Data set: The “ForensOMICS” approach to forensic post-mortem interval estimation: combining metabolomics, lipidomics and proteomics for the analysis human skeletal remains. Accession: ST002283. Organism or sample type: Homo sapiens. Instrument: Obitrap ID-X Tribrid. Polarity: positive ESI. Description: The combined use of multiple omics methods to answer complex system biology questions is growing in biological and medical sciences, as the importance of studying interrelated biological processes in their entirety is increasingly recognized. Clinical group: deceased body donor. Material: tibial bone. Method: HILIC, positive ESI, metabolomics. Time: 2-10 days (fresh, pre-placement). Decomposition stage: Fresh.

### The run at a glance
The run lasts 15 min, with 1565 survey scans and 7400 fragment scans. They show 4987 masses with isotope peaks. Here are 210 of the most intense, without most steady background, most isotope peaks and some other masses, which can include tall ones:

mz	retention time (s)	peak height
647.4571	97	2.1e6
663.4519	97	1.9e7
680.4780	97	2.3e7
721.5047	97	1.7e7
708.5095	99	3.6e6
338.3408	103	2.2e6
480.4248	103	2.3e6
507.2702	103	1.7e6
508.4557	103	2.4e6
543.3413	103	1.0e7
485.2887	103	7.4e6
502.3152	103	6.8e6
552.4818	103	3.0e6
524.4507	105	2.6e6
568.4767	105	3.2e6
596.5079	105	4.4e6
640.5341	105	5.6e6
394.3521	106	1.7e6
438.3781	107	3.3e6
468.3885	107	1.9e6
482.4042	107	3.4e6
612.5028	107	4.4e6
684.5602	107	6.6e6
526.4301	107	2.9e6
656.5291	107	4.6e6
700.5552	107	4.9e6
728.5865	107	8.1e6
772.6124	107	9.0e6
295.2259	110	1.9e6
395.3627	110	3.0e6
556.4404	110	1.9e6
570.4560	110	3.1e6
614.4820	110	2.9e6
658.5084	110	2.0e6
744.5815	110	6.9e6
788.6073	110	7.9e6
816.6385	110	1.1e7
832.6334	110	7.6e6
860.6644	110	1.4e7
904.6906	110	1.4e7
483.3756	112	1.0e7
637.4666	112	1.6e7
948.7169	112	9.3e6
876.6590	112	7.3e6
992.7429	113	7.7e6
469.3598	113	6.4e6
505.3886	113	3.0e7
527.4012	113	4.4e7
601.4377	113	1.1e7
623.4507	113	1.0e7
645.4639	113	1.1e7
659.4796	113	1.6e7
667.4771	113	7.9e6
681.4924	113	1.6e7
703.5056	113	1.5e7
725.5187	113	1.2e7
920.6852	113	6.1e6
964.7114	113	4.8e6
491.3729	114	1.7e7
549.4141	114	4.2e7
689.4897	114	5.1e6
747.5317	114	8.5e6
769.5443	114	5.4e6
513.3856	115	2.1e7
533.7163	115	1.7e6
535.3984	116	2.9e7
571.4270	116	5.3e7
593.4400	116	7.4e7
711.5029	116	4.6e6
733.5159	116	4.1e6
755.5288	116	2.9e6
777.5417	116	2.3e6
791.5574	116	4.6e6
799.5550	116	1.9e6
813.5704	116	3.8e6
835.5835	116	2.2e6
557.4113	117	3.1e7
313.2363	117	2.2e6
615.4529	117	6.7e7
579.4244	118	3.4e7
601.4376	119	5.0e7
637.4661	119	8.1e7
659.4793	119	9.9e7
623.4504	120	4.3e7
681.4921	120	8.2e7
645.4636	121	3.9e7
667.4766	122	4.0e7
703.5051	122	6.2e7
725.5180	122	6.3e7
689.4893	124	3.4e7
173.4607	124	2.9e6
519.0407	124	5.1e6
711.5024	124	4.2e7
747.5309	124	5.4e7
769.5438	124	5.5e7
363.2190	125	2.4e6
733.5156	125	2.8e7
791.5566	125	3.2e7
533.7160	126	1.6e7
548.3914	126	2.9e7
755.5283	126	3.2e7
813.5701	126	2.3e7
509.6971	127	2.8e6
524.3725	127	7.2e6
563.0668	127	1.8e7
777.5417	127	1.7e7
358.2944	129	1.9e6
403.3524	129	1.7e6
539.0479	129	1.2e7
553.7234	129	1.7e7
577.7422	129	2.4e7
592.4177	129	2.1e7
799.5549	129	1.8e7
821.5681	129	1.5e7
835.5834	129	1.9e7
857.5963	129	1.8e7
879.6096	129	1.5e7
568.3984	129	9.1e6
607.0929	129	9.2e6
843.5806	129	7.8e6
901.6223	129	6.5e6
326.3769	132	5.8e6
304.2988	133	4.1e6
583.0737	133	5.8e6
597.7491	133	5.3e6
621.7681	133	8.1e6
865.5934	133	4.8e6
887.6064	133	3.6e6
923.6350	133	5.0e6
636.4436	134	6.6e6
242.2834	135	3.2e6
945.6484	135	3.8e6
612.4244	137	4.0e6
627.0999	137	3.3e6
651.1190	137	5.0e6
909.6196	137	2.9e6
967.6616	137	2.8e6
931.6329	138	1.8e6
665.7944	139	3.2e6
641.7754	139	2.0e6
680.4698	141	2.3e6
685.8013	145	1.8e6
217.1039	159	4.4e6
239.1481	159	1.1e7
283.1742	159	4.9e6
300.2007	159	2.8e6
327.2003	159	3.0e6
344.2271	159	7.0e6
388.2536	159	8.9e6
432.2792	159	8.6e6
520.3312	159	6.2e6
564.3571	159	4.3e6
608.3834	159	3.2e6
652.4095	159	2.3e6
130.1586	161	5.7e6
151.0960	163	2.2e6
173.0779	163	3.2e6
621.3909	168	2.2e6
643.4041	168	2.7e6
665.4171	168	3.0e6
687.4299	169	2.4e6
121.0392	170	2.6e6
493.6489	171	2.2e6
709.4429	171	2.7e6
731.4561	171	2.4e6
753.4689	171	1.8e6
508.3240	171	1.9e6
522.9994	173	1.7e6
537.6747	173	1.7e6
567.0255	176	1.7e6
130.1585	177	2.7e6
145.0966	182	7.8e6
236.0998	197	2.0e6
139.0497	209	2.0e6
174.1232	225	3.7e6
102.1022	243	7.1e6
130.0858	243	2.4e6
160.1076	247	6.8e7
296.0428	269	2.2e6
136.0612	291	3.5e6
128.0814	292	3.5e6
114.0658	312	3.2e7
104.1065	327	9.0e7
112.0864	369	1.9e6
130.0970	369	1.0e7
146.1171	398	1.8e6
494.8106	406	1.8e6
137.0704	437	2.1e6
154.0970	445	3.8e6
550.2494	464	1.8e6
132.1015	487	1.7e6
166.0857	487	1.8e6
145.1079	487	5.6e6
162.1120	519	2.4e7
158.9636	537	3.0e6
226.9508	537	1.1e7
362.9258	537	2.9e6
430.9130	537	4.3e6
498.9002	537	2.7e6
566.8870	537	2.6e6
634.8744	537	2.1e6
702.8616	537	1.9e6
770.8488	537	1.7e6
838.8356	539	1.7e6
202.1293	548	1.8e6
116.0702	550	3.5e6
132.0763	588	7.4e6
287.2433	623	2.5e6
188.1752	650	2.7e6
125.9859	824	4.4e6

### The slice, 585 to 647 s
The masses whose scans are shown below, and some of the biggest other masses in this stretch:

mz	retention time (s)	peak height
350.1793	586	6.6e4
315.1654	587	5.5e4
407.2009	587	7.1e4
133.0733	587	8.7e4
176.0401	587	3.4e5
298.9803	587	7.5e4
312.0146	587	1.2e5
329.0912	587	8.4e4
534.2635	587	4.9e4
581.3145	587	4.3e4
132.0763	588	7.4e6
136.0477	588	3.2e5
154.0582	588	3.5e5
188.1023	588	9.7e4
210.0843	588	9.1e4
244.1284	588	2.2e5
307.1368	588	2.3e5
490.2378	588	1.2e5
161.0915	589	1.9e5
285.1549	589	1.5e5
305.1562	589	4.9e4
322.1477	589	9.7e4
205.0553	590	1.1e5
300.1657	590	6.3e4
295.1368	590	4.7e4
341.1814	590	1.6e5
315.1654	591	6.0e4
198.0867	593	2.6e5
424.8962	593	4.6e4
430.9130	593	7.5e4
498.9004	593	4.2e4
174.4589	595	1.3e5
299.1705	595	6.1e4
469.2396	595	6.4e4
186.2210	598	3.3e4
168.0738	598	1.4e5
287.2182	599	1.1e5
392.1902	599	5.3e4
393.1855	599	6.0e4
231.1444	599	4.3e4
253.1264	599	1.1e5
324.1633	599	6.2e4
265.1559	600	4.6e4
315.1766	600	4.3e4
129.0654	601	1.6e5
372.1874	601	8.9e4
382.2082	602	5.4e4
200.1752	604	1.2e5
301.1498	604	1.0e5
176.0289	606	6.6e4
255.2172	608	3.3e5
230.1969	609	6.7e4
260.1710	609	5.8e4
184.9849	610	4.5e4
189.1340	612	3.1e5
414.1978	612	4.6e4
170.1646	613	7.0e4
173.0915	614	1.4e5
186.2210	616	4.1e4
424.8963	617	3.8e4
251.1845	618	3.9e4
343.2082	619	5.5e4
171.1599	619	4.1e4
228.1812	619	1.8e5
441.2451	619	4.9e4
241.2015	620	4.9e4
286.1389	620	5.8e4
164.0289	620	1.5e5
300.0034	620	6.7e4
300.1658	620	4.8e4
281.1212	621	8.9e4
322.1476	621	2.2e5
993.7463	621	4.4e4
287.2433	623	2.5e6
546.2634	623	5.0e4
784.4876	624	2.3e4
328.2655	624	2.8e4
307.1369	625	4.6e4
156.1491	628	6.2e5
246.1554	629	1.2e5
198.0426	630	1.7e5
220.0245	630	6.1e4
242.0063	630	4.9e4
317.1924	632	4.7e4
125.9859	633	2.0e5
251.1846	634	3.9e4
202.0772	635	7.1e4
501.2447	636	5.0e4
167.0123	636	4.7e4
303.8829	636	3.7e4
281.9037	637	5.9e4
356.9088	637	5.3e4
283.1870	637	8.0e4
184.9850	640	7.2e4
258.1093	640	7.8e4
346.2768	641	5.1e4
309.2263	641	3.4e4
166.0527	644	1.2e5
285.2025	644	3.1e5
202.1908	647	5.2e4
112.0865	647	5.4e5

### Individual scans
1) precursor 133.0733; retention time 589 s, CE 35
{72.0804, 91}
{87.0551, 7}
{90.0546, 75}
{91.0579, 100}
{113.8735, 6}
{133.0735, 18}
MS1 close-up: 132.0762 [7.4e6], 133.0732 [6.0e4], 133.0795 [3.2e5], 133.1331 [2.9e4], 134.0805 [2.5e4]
No annotation. The spectrum may be mixed.

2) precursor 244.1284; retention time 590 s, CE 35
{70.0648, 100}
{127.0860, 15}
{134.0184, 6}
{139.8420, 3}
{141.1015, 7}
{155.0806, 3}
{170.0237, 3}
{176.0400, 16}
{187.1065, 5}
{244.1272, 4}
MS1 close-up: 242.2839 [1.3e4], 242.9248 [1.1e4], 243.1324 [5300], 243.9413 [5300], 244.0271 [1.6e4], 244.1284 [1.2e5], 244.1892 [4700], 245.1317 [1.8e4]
Ion C10H18N3O4+, likely [M+H]+ of C10H17N3O4; structure open. (p = 0.97).
Fragment ions: m/z 70.0648 C4H8N+ | m/z 127.0860 C6H11N2O+ | m/z 141.1015 C7H13N2O+ | m/z 187.1065 C8H15N2O3+ (loss of C2H3NO) | m/z 244.1272 C10H18N3O4+ precursor
Chance of each structure for C10H17N3O4 [M+H]+: Gly-Pro-Ala, CC(NC(=O)C1CCCN1C(=O)CN)C(=O)O (0.21) | Pro-Ala-Gly, CC(NC(=O)C1CCCN1)C(=O)NCC(=O)O (0.05) | not listed (0.74)

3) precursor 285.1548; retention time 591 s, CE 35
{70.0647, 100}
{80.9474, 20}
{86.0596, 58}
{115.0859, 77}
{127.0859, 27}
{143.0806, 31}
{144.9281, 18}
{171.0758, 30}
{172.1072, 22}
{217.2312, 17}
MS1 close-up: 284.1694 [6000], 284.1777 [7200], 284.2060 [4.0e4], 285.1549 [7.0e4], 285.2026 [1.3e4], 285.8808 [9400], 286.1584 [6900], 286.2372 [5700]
Ion C12H21N4O4+, likely [M+H]+ of C12H20N4O4; structure open. (p = 0.97). Class: Carboxylic acids and derivatives.
Fragment ions: m/z 70.0647 C4H8N+ | m/z 86.0596 C4H8NO+ | m/z 115.0859 C5H11N2O+ | m/z 127.0859 C6H11N2O+ | m/z 143.0806 C6H11N2O2+ | m/z 171.0758 C7H11N2O3+ | m/z 172.1072 C7H14N3O2+
Chance of each structure for C12H20N4O4 [M+H]+: NC(=O)C1CCCN1C(=O)CNC(=O)C1CC(O)CN1 (in silico) (0.21) | not listed (0.79)

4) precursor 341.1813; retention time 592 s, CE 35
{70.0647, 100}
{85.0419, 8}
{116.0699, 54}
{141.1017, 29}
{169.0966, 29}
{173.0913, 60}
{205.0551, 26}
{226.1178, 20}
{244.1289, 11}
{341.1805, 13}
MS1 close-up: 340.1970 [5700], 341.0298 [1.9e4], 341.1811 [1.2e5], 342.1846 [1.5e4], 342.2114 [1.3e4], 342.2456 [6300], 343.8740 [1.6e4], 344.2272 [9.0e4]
Ion C15H25N4O5+, likely [M+H]+ of C15H24N4O5; structure open. (p = 0.99). Class: Polypeptides.
Fragment ions: m/z 70.0647 C4H8N+ | m/z 116.0699 C5H10NO2+ | m/z 141.1017 C7H13N2O+ | m/z 169.0966 C8H13N2O2+ | m/z 173.0913 C7H13N2O3+ | m/z 205.0551 C5H9N4O5+ | m/z 226.1178 C10H16N3O3+ | m/z 341.1805 C15H25N4O5+ precursor
Chance of each structure for C15H24N4O5 [M+H]+: CC(NC(=O)C1CCCN1)C(=O)NCC(=O)N1CCCC1C(=O)O (in silico) (0.23) | not listed (0.77)

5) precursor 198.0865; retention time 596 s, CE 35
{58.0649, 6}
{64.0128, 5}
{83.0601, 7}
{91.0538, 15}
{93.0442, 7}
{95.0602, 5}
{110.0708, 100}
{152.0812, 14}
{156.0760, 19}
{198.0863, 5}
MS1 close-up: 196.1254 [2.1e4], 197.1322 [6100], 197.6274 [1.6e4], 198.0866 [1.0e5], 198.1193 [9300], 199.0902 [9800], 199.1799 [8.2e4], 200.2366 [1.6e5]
Ion C8H12N3O3+, likely [M+H]+ of C8H11N3O3; structure open. (p = 0.96). Class: Carboxylic acids and derivatives.
Fragment ions: m/z 58.0649 C3H8N+ | m/z 83.0601 C4H7N2+ | m/z 91.0538 C7H7+ | m/z 93.0442 C5H5N2+ | m/z 95.0602 C5H7N2+ | m/z 110.0708 C5H8N3+ (loss of C3H4O3) | m/z 152.0812 C7H10N3O+ (loss of CH2O2) | m/z 156.0760 C6H10N3O2+ (loss of C2H2O) | m/z 198.0863 C8H12N3O3+ precursor
Chance of each structure for C8H11N3O3 [M+H]+: N-Acetylhistidine, CC(=O)NC(Cc1cnc[nH]1)C(=O)O (0.33) | not listed (0.67)

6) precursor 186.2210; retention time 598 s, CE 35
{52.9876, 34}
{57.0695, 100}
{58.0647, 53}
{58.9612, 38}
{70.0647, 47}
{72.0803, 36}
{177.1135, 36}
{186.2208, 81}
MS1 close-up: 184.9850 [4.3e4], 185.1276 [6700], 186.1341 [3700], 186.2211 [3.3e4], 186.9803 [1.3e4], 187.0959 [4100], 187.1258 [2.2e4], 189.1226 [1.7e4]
The ion is C12H28N+. (p = 1.00). Class: Organonitrogen compounds.
Fragment ions: m/z 57.0695 C4H9+ | m/z 58.0647 C3H8N+ | m/z 72.0803 C4H10N+ | m/z 186.2208 C12H28N+ precursor

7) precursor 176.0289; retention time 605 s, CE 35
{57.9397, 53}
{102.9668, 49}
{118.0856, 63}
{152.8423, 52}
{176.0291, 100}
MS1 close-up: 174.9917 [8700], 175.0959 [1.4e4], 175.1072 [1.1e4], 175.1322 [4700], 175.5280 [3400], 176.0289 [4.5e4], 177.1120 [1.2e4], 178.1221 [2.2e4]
Reads as inorganic or metal-containing ion. (p = 0.65)

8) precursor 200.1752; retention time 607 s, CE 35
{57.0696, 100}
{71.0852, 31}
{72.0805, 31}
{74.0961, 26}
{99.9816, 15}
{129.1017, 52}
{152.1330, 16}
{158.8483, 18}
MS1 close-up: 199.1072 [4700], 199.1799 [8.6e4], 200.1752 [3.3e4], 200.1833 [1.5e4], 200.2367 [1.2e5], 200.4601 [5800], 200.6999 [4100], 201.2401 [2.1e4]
The ion is C10H22N3O+. (p = 0.97).
Fragment ions: m/z 57.0696 C4H9+ | m/z 71.0852 C5H11+ | m/z 72.0805 C4H10N+ | m/z 74.0961 C4H12N+ | m/z 129.1017 C6H13N2O+ (loss of C4H9N)

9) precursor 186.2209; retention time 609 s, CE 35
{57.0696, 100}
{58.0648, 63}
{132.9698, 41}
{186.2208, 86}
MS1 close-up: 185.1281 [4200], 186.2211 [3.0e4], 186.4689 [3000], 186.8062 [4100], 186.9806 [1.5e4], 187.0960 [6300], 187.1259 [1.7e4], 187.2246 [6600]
The ion is C12H28N+. (p = 1.00). Class: Organonitrogen compounds.
Fragment ions: m/z 57.0696 C4H9+ | m/z 58.0648 C3H8N+ | m/z 186.2208 C12H28N+ precursor

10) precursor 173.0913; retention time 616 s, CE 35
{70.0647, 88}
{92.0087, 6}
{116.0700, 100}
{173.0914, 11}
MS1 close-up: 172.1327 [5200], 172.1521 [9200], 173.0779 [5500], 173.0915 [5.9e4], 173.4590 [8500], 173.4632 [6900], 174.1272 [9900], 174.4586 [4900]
The ion is C7H13N2O3+. (p = 1.00). Class: Carboxylic acids and derivatives. Possibly formed in the source.
Fragment ions: m/z 70.0647 C4H8N+ | m/z 116.0700 C5H10NO2+ (loss of C2H3NO) | m/z 173.0914 C7H13N2O3+ precursor

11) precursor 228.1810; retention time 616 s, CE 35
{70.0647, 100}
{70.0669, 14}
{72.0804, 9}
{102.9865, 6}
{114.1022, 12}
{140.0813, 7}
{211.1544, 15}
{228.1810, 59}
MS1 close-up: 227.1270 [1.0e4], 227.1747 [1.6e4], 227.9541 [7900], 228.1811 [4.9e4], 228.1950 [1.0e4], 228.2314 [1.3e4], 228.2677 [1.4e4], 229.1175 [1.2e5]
Ion C10H22N5O+, likely [M+H]+ of C10H21N5O; structure open. (p = 0.98). Class: Carboxylic acids and derivatives.
Fragment ions: m/z 70.0647 C4H8N+ | m/z 72.0804 C4H10N+ | m/z 114.1022 C5H12N3+ | m/z 140.0813 C6H10N3O+ (loss of C4H12N2) | m/z 211.1544 C10H19N4O+ (loss of NH3) | m/z 228.1810 C10H22N5O+ precursor
Chance of each structure for C10H21N5O [M+H]+: N=C(N)NCCCCNC(=O)C1CCCN1 (in silico) (0.16) | not listed (0.84)

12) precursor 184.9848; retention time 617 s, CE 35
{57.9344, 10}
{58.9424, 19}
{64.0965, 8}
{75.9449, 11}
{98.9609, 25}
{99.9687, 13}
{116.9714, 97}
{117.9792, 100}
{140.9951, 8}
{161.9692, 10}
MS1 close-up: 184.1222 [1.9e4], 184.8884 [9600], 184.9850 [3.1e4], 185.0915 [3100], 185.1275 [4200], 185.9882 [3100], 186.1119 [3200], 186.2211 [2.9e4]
Reads as inorganic or metal-containing ion. (p = 0.80)

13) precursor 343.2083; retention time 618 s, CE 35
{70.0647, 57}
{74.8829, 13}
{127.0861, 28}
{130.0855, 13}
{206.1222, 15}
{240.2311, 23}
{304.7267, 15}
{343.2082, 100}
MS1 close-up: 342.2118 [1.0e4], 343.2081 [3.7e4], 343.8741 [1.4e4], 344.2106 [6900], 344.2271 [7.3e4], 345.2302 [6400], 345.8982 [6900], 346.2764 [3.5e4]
Ion C14H27N6O4+, likely [M+H]+ of C14H26N6O4; structure open. A better scan would help confirm this. (p = 0.77).
Fragment ions: m/z 70.0647 C4H8N+ | m/z 127.0861 C6H11N2O+ | m/z 130.0855 C6H12NO2+ | m/z 343.2082 C14H27N6O4+ precursor

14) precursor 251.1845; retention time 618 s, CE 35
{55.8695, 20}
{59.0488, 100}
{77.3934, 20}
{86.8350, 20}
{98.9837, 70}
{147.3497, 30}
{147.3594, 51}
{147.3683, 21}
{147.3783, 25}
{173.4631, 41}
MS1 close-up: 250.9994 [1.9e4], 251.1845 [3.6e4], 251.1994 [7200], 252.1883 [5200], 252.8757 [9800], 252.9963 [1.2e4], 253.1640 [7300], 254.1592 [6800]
Tentative composition C12H27O5+. Much of the strong signal is not assigned to this ion.

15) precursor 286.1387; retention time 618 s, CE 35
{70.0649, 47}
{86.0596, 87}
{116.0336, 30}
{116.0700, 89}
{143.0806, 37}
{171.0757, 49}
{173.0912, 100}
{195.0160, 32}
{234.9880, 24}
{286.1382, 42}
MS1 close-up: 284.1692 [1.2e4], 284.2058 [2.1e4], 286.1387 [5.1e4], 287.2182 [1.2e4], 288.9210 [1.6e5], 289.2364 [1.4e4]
Ion C12H20N3O5+, likely [M+H]+ of C12H19N3O5; structure open. (p = 0.98). Class: Carboxylic acids and derivatives.
Fragment ions: m/z 70.0649 C4H8N+ | m/z 86.0596 C4H8NO+ | m/z 116.0336 C4H6NO3+ | m/z 116.0700 C5H10NO2+ | m/z 143.0806 C6H11N2O2+ | m/z 171.0757 C7H11N2O3+ | m/z 173.0912 C7H13N2O3+ | m/z 286.1382 C12H20N3O5+ precursor
Chance of each structure for C12H19N3O5 [M+H]+: O=C(NCC(=O)N1CCCC1C(=O)O)C1CC(O)CN1 (in silico) (0.22) | not listed (0.78)

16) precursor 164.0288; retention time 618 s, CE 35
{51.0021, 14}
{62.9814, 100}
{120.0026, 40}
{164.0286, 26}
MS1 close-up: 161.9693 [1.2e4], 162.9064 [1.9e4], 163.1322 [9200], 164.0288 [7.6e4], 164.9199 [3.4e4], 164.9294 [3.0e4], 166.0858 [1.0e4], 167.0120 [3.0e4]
Reads as inorganic or metal-containing ion. A better scan would help confirm this. (p = 0.78)

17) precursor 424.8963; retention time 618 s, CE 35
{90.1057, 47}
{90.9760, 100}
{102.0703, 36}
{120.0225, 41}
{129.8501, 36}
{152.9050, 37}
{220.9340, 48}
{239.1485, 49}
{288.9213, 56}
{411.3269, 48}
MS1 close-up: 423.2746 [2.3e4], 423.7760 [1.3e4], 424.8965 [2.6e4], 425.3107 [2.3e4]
Reads as inorganic or metal-containing ion. A better scan would help confirm this. (p = 0.78)

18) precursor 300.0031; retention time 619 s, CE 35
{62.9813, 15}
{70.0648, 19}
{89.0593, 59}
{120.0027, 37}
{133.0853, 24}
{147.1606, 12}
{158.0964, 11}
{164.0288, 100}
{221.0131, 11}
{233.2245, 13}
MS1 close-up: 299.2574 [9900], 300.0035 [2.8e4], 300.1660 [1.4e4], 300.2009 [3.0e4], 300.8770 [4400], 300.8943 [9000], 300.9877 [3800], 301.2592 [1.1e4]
Not annotated. The spectrum may be mixed.

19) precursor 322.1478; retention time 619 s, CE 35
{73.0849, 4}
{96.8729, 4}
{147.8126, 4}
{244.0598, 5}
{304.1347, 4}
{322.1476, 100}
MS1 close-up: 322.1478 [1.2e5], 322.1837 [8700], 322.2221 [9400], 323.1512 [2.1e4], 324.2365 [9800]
Tentative composition C12H21N5NaO4+. A better scan would help confirm this.

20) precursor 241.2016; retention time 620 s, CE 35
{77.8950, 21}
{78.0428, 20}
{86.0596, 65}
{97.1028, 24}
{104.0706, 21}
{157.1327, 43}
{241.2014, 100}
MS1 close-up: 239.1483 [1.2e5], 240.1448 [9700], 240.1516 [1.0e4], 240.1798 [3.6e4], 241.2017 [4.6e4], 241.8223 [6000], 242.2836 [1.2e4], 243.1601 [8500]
Ion C12H25N4O+, likely [M+H]+ of C12H24N4O; structure open. (p = 0.88). Class: Carboxylic acids and derivatives. A better scan would help confirm this.
Fragment ions: m/z 86.0596 C4H8NO+ | m/z 157.1327 C8H17N2O+ (loss of C4H8N2) | m/z 241.2014 C12H25N4O+ precursor

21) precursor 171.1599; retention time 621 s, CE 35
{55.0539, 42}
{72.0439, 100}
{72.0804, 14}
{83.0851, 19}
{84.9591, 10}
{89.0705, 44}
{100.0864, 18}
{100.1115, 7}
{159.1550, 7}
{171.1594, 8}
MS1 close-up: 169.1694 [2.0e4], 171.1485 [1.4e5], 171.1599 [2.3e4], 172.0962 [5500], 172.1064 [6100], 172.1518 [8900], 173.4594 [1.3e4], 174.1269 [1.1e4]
No confident match or formula. The spectrum may be mixed.

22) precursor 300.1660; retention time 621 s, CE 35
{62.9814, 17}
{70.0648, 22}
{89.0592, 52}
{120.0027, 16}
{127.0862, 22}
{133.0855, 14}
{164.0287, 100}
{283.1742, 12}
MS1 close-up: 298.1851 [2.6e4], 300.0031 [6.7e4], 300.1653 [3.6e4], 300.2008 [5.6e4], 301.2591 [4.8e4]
The ion is C12H22N5O4+. A better scan would help confirm this. Much of the strong signal is not assigned to this ion. The spectrum may be mixed.

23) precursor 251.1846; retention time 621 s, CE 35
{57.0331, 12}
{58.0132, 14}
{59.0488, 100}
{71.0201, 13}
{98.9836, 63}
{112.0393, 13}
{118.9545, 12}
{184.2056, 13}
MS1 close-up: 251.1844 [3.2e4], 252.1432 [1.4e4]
Tentative composition C12H27O5+. A better scan would help confirm this. Much of the strong signal is not assigned to this ion.

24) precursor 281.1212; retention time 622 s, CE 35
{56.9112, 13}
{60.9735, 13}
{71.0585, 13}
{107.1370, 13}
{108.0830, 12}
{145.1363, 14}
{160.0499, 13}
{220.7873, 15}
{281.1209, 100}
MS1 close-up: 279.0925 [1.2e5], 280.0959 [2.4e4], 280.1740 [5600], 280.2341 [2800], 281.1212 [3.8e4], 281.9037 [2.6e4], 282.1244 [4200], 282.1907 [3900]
Tentative composition C10H18N4NaO4+. A better scan would help confirm this.

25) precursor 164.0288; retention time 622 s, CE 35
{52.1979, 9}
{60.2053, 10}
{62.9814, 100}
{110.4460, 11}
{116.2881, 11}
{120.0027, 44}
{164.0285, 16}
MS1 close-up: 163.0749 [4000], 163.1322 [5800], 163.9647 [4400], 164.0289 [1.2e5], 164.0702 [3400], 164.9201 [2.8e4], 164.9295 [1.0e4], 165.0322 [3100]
Reads as inorganic or metal-containing ion. A better scan would help confirm this. (p = 0.78)

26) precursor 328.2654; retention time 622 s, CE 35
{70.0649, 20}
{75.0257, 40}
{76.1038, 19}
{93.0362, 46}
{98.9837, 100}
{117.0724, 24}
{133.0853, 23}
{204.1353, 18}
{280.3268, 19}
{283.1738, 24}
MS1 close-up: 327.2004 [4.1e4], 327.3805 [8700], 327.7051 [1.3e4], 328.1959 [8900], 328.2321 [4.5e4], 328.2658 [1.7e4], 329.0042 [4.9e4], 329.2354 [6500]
Unknown. The spectrum may be mixed.

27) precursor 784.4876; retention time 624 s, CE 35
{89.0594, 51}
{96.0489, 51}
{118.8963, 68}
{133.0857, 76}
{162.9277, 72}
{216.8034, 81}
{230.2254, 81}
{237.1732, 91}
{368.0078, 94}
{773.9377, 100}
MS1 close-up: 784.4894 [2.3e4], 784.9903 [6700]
Tentative composition C34H74NO18+.

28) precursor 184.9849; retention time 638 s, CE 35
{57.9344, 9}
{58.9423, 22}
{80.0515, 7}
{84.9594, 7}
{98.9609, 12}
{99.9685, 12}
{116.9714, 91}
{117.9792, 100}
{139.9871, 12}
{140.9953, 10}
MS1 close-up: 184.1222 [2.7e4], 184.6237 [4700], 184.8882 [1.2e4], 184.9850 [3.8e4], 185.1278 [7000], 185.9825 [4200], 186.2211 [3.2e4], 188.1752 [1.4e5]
Reads as inorganic or metal-containing ion. (p = 0.80)

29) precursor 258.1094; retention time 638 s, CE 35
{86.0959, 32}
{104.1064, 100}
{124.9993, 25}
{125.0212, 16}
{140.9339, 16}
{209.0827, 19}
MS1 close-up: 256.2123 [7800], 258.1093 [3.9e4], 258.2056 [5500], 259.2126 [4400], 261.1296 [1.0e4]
Tentative formulas, best first: C8H21NO6P+, score 0.39.

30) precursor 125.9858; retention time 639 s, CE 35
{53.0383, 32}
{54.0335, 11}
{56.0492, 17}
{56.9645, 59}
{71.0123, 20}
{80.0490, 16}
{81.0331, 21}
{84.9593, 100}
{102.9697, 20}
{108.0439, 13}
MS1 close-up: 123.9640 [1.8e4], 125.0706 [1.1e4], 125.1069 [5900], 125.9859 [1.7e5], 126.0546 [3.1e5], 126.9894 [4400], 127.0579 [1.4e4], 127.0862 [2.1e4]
Not annotated. The spectrum may be mixed.

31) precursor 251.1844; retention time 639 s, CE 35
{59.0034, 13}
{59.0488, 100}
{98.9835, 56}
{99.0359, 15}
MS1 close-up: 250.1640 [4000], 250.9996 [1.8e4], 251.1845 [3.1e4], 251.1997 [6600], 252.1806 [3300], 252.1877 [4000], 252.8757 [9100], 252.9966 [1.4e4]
Tentative composition C12H27O5+. (p = 0.71).
Fragment ions: m/z 59.0488 C3H7O+
Chance of each structure for C12H26O5 [M+H]+: Tetrapropylene glycol, CC(O)COC(C)COC(C)COC(C)CO (0.40) | not listed (0.60)

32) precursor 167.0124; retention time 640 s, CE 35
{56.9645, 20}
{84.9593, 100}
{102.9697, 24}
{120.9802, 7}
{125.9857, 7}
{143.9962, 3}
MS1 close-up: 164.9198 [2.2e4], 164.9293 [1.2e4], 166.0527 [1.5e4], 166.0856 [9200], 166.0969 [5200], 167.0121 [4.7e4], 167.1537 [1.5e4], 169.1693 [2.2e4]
Reads as inorganic or metal-containing ion. (p = 0.80)

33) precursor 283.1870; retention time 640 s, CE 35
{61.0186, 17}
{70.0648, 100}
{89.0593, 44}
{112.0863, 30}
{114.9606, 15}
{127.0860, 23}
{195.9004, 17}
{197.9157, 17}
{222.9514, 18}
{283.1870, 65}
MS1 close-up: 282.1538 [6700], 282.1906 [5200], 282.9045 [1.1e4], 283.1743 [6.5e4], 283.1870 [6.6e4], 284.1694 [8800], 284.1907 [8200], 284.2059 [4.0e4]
Ion C12H23N6O2+, likely [M+H]+ of C12H22N6O2; structure open. (p = 0.79) Class: Carboxylic acids and derivatives. A better scan would help confirm this. The spectrum may be mixed.
Fragment ions: m/z 70.0648 C4H8N+ | m/z 112.0863 C5H10N3+ | m/z 127.0860 C6H11N2O+ | m/z 283.1870 C12H23N6O2+ precursor

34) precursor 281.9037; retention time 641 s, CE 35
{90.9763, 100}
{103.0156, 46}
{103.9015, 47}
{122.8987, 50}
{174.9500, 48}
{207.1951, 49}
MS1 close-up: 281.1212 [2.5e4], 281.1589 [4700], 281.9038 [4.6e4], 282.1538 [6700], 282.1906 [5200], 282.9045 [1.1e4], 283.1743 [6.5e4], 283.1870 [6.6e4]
Reads as inorganic or metal-containing ion. (p = 0.65)

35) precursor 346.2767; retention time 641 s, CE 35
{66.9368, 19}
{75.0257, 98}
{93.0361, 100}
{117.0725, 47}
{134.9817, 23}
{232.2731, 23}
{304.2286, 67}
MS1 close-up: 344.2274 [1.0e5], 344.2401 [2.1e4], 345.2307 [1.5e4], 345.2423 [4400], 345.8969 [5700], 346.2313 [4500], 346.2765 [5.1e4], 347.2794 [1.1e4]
Precursor loses C3H6 to 304.2286. Tentative formulas, best first: C19H40NO2S+, score 0.16.

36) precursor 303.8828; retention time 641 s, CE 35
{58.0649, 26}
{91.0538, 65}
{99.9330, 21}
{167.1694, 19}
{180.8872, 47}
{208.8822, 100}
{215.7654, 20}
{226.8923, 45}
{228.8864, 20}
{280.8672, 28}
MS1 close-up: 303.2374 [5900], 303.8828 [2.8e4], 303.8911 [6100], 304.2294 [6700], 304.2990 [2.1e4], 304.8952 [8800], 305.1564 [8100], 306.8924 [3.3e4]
Reads as inorganic or metal-containing ion. (p = 0.80) The spectrum may be mixed.

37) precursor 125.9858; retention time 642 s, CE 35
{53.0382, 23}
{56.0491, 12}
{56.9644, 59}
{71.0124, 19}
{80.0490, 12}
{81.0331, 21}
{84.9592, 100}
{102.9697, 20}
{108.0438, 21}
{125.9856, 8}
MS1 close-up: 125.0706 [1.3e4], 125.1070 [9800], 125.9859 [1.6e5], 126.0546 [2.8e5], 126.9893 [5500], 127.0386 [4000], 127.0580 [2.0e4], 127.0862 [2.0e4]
Reads as calcium adduct ion (CaC3H4NO2+). (p = 0.65) The spectrum may be mixed.

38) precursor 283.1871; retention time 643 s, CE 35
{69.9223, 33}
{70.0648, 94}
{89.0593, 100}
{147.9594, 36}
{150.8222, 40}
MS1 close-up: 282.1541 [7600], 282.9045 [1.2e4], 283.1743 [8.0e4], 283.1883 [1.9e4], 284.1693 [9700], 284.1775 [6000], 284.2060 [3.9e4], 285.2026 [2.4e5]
Ion C12H23N6O2+, likely [M+H]+ of C12H22N6O2; structure open. (p = 0.79) Class: Carboxylic acids and derivatives. A better scan would help confirm this. The spectrum may be mixed.
Fragment ions: m/z 70.0648 C4H8N+

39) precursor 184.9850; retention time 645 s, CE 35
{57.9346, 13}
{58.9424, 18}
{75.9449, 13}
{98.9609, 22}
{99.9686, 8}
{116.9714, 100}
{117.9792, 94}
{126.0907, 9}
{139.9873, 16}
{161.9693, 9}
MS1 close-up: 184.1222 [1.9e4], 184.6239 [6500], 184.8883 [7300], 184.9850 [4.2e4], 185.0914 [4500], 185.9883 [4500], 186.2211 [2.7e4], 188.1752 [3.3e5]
Reads as inorganic or metal-containing ion. (p = 0.80)

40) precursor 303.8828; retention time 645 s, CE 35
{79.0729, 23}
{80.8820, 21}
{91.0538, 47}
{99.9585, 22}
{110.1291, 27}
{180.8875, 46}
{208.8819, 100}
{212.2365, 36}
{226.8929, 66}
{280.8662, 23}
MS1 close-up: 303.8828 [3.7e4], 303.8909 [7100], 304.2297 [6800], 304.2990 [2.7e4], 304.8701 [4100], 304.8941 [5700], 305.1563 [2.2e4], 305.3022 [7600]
Reads as inorganic or metal-containing ion. (p = 0.80) The spectrum may be mixed.

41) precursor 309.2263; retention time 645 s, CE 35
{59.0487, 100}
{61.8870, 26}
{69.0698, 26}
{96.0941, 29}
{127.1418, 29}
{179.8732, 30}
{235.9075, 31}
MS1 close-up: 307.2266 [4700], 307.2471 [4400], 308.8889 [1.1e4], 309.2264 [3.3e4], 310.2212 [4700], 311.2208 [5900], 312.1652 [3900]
[M+H]+ of C15H32O6; best candidate, uncertain: PPG (5), CC(O)COC(C)COC(C)COC(C)COC(C)CO.

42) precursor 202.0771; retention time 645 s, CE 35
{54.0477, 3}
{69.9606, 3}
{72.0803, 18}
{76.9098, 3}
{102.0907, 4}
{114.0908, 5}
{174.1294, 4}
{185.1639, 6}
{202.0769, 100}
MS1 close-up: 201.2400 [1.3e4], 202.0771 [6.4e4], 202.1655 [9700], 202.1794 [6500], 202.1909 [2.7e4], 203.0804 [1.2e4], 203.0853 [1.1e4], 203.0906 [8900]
Unassigned.

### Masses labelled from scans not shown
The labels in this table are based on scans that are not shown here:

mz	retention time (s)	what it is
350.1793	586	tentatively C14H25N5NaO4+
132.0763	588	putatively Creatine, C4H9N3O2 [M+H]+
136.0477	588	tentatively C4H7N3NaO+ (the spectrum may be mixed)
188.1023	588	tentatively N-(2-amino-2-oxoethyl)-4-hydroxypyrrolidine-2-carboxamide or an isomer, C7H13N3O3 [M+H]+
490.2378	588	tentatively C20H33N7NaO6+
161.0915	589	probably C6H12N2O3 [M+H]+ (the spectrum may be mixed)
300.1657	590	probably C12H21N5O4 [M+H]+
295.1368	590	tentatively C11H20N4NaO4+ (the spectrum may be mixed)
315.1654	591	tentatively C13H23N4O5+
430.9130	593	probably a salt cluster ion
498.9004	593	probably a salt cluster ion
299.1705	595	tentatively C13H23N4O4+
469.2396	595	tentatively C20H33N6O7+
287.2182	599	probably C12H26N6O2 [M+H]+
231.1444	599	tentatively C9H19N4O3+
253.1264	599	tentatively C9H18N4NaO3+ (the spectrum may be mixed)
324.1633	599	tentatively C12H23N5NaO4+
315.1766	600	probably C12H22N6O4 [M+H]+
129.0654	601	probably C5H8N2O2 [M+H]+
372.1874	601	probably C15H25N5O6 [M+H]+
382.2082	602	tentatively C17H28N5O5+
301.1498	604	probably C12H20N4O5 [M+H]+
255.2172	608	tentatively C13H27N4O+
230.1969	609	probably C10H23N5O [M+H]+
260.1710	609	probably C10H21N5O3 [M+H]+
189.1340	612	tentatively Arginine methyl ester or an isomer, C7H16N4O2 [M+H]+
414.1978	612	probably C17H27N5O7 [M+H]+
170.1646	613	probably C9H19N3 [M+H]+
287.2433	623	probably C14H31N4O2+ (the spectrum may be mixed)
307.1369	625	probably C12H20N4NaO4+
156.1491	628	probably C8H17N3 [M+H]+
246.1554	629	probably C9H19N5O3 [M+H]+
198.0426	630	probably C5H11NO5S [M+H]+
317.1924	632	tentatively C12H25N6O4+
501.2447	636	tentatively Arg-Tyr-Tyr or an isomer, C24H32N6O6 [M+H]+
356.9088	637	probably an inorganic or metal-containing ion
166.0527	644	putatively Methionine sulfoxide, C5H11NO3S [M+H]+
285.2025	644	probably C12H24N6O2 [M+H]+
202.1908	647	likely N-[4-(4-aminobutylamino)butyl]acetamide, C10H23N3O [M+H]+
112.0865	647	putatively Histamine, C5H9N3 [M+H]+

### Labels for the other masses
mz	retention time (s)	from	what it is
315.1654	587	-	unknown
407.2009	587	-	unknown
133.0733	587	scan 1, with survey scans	probably an isotope peak of 132.0763
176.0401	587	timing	probably [M+2Na-H]+ of the molecule that gives 132.0763 (putatively Creatine)
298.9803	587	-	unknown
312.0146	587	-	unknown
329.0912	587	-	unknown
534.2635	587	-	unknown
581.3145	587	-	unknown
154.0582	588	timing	probably [M+Na]+ of the molecule that gives 132.0763 (putatively Creatine)
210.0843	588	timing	probably [M+Na]+ of the molecule that gives 188.1023 (C7H13N3O3)
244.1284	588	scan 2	probably C10H17N3O4 [M+H]+
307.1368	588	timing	probably [M+Na]+ of the molecule that gives 285.1549 (C12H20N4O4)
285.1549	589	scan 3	probably C12H20N4O4 [M+H]+
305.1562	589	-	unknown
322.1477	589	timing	probably [M+Na]+ of the molecule that gives 300.1657 (C12H21N5O4)
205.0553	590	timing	probably an in-source fragment of the molecule that gives 341.1814 (C15H24N4O5)
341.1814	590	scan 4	probably C15H24N4O5 [M+H]+
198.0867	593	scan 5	probably C8H11N3O3 [M+H]+
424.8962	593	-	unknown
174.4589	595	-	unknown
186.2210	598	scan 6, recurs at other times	C12H28N+ (perhaps background, or a peak's tail)
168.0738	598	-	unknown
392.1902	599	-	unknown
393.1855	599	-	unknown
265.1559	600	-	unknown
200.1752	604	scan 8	C10H22N3O+
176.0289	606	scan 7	probably an inorganic or metal-containing ion
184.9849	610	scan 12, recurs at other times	probably an inorganic or metal-containing ion (perhaps background, or a peak's tail)
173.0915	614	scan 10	C7H13N2O3+
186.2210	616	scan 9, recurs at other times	C12H28N+ (perhaps background, or a peak's tail)
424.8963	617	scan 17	probably an inorganic or metal-containing ion
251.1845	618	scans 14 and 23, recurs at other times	tentatively C12H27O5+ (the spectrum may be mixed) (perhaps background, or a peak's tail)
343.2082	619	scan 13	probably C14H26N6O4 [M+H]+
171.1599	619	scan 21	unknown
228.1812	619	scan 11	probably C10H21N5O [M+H]+
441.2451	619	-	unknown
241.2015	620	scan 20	probably C12H24N4O [M+H]+
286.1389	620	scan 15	probably C12H19N3O5 [M+H]+
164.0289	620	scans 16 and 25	probably an inorganic or metal-containing ion
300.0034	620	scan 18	unknown
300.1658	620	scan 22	probably C12H22N5O4+ (the spectrum may be mixed)
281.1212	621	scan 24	tentatively C10H18N4NaO4+
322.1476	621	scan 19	tentatively C12H21N5NaO4+
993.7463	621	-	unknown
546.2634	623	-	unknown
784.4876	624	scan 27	tentatively C34H74NO18+
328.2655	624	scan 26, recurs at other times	unknown (perhaps background, or a peak's tail)
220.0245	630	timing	probably [M+Na]+ of the molecule that gives 198.0426 (C5H11NO5S)
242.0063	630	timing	probably [M+2Na-H]+ of the molecule that gives 198.0426 (C5H11NO5S)
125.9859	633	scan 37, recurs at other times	probably a calcium adduct ion (perhaps background, or a peak's tail)
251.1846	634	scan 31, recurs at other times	tentatively C12H27O5+ (perhaps background, or a peak's tail)
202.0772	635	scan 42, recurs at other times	unknown (perhaps background, or a peak's tail)
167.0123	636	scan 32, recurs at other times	probably an inorganic or metal-containing ion (perhaps background, or a peak's tail)
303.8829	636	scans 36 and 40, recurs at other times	probably an inorganic or metal-containing ion (perhaps background, or a peak's tail)
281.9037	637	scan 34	probably an inorganic or metal-containing ion
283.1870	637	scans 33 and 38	probably C12H22N6O2 [M+H]+ (the spectrum may be mixed)
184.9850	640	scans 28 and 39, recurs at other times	probably an inorganic or metal-containing ion (perhaps background, or a peak's tail)
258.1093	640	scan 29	unknown
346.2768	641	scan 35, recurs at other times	unknown (perhaps background, or a peak's tail)
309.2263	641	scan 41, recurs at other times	tentatively PPG (5), C15H32O6 [M+H]+, usually a lab contaminant (perhaps background, or a peak's tail)

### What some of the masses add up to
- At 588 s, 3 masses probably come from one molecule, putatively Creatine (C4H9N3O2): 132.0763 [M+H]+, 154.0582 [M+Na]+ and 176.0401 [M+2Na-H]+.
- At 588 s, 2 masses probably come from one molecule, tentatively N-(2-amino-2-oxoethyl)-4-hydroxypyrrolidine-2-carboxamide or an isomer (C7H13N3O3): 188.1023 [M+H]+ and 210.0843 [M+Na]+.
- At 589 s, 2 masses probably come from one molecule, C12H20N4O4: 285.1549 [M+H]+ and 307.1368 [M+Na]+.
- At 590 s, 2 masses probably come from one molecule, C12H21N5O4: 300.1657 [M+H]+ and 322.1477 [M+Na]+.
- At 590 s, 2 masses probably come from one molecule, C15H24N4O5: 341.1814 [M+H]+ and 205.0553 fragment.
- At 630 s, 3 masses probably come from one molecule, C5H11NO5S: 198.0426 [M+H]+, 220.0245 [M+Na]+ and 242.0063 [M+2Na-H]+.